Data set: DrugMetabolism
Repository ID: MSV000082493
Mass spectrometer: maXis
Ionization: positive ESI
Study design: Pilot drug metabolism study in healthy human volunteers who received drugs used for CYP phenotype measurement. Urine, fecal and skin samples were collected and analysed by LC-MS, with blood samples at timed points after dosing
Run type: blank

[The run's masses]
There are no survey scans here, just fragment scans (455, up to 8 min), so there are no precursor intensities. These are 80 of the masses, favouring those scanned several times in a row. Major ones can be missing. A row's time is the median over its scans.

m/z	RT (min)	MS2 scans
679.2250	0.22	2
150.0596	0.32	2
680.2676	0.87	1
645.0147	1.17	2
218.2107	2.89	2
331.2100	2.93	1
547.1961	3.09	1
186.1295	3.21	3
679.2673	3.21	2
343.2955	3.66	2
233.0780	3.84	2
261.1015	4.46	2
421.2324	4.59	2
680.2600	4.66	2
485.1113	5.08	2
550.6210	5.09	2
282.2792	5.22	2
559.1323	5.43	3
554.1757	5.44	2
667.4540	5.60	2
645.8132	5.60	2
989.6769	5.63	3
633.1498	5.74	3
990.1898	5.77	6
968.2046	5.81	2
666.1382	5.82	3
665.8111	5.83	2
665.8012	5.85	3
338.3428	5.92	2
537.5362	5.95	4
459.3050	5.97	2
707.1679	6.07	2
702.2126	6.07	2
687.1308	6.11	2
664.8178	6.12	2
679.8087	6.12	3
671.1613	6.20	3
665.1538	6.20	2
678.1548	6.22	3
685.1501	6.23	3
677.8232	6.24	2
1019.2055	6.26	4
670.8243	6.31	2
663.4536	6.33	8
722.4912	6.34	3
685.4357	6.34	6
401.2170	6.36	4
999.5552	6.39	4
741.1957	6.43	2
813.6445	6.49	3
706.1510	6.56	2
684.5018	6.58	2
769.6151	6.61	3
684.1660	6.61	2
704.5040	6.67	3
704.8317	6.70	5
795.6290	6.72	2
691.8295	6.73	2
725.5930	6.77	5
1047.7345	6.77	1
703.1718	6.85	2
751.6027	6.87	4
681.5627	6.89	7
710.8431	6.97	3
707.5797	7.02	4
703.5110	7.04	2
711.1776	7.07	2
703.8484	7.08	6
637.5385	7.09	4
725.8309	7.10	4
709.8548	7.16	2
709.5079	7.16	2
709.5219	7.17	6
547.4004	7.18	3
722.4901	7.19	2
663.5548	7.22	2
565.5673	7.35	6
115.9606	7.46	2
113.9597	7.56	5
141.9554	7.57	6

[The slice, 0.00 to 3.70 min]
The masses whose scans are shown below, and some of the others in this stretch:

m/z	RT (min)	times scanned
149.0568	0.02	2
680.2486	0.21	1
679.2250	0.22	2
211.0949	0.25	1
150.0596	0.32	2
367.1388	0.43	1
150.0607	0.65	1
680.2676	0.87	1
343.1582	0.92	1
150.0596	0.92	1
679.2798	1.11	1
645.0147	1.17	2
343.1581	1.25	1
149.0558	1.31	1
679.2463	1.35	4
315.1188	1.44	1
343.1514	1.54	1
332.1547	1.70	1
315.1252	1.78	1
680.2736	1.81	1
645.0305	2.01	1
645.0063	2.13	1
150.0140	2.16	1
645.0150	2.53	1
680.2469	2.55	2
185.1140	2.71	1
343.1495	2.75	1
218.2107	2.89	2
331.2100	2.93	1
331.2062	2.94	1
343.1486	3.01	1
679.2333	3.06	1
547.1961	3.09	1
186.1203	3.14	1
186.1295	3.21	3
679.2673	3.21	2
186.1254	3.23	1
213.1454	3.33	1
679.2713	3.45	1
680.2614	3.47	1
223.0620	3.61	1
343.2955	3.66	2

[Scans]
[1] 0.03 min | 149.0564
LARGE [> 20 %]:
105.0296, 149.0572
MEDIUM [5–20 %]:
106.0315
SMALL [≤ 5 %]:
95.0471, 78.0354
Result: Ion formula probably C7H10NaO2+. This scan alone may not settle the call. Confidence 0.84.
Peaks: 105.0296: C5H6NaO+; 149.0572: C7H10NaO2+ (precursor)

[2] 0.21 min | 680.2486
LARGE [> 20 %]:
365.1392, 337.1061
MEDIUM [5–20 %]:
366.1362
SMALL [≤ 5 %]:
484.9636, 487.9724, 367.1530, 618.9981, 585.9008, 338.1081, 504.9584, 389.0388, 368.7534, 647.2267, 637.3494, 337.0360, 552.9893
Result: Tentative formulas, best first: C39H38NO10+ 0.14.

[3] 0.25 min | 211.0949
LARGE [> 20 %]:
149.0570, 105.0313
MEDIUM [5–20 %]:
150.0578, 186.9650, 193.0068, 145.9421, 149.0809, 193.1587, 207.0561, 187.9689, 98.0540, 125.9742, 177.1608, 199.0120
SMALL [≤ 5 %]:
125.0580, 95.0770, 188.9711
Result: The ion is C11H15O4+. This scan alone may not settle the call. Some main peaks are unassigned, so the spectrum may be mixed.

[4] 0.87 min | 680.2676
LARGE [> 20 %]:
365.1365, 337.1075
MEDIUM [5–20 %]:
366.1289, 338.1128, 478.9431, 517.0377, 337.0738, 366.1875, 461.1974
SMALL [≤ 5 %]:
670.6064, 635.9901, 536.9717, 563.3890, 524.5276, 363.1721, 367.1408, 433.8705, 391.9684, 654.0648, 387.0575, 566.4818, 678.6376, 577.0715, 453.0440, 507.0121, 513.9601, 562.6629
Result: Tentative formulas, best first: C29H47NO15P+ 0.14.

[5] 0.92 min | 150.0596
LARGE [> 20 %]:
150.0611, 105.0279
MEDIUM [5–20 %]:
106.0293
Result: Ion formula probably C7H10NaO2+. What was isolated is the M+1 isotope of that ion.

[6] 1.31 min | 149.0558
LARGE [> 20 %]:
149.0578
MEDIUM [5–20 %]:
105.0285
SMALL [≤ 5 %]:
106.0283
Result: Ion formula probably C7H10NaO2+. This scan alone may not settle the call.

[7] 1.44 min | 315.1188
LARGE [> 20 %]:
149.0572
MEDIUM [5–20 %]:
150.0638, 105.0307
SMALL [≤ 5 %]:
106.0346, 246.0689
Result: Ion formula probably C18H19O5+. This scan alone may not settle the call. Some main peaks are unassigned, so the spectrum may be mixed.

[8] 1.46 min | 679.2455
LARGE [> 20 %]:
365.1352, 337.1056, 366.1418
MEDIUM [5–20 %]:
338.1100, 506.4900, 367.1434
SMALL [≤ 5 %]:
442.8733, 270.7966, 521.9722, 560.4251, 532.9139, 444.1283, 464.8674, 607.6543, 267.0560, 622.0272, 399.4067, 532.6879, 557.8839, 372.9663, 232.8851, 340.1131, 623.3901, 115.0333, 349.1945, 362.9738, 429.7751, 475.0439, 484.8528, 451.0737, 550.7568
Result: Ion formula probably C35H35N8O5S+. This scan alone may not settle the call. Confidence 0.69.
Candidates for C35H34N8O5S [M+H]+, with the chance of each: [C-]#[N+]C(=Cc1cc2c(s1)-c1ccc(N(C)CCOC(=O)NCc3ccc(COc4nc(N)nc5nc[nH]c45)cc3)cc1C2(C)C)C(=O)OC: 10%; COC(=O)C(C#N)=Cc1cc2c(s1)-c1ccc(N(C)CCOC(=O)NCc3ccc(COc4nc(N)nc5nc[nH]c45)cc3)cc1C2(C)C: 4%; none of these: 86%

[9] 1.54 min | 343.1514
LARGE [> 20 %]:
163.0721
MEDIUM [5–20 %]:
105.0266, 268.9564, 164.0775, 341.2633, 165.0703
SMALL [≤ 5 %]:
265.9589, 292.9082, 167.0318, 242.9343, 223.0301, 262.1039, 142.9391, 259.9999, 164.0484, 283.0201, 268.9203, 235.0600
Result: The ion is C20H23O5+. This scan alone may not settle the call. Some main peaks are unassigned, so the spectrum may be mixed.

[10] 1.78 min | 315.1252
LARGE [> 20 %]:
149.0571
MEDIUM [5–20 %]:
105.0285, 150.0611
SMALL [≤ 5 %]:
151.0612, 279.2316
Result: Ion formula probably C18H19O5+. This scan alone may not settle the call. Some main peaks are unassigned, so the spectrum may be mixed.

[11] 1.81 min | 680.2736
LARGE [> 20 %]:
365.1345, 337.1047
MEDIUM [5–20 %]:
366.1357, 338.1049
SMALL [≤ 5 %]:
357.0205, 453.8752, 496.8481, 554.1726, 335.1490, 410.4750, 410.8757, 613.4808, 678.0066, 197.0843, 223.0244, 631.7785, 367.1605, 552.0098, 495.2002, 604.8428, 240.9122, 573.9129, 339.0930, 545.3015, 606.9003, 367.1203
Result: Tentative formulas, best first: C29H46NO17+ 0.09.

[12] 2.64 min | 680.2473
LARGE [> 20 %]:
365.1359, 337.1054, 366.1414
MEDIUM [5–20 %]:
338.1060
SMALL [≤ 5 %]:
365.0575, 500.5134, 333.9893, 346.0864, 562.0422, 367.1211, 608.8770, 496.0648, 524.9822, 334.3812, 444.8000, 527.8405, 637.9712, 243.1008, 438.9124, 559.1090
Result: Tentative formulas, best first: C39H38NO10+ 0.22.

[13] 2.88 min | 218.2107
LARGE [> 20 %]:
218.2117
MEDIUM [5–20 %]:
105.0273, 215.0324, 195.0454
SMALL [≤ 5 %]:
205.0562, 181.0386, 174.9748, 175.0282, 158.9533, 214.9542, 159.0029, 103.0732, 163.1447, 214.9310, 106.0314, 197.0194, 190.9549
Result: Ion formula probably C12H28NO2+. This scan alone may not settle the call.

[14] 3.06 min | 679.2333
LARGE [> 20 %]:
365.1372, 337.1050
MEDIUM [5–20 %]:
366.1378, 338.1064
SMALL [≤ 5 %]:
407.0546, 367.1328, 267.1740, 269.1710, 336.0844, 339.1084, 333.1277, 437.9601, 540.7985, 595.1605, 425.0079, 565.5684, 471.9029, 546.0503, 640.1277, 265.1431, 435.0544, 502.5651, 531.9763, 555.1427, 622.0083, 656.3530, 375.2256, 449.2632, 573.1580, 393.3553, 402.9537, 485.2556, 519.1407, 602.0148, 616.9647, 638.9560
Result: Ion formula probably C34H40NaO13+. This ion alone may not settle the call. Confidence 0.65.
Peaks: 407.0546: C16H16NaO11+

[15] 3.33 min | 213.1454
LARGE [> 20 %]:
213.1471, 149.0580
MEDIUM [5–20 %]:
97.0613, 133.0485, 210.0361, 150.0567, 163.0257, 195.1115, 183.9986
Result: Ion formula probably C10H22NaO3+. This ion alone may not settle the call.

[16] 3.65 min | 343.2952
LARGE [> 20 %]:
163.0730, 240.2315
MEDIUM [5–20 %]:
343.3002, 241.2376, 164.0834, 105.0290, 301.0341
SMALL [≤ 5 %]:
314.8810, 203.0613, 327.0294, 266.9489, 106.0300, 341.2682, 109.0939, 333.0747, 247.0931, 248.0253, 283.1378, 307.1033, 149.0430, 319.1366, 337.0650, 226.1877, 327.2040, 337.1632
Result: The ion is C19H39N2O3+. Confidence 0.99.
Peaks: 105.0290: C2H5N2O3+; 163.0730: C10H11O2+; 240.2315: C15H30NO+

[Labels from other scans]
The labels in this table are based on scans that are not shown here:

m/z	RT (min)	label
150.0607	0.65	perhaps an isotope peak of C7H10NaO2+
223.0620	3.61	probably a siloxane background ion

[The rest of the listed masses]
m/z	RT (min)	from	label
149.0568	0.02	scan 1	tentatively C7H10NaO2+
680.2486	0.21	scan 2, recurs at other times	unknown (perhaps background, or a peak's tail)
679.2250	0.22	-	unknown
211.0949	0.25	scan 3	probably C11H15O4+ (the spectrum may be mixed)
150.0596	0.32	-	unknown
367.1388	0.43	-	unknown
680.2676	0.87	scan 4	unknown
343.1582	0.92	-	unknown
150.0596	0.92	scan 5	perhaps an isotope peak of C7H10NaO2+
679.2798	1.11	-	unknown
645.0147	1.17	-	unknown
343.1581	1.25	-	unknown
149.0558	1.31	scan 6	tentatively C7H10NaO2+
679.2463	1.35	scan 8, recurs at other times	tentatively C35H35N8O5S+ (perhaps background, or a peak's tail)
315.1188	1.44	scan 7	tentatively C18H19O5+ (the spectrum may be mixed)
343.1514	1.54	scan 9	probably C20H23O5+ (the spectrum may be mixed)
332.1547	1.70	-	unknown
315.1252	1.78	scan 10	tentatively C18H19O5+ (the spectrum may be mixed)
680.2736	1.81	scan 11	unknown
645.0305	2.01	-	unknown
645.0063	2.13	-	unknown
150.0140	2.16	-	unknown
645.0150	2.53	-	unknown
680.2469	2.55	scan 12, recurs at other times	unknown (perhaps background, or a peak's tail)
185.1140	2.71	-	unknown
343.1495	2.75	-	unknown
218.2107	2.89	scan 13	tentatively C12H28NO2+
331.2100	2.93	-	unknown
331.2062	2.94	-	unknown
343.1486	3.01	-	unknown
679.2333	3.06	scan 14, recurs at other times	tentatively C34H40NaO13+ (perhaps background, or a peak's tail)
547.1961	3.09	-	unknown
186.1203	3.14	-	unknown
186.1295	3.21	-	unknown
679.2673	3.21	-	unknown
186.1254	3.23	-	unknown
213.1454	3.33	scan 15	tentatively C10H22NaO3+
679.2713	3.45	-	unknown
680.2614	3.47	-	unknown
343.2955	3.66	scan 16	C19H39N2O3+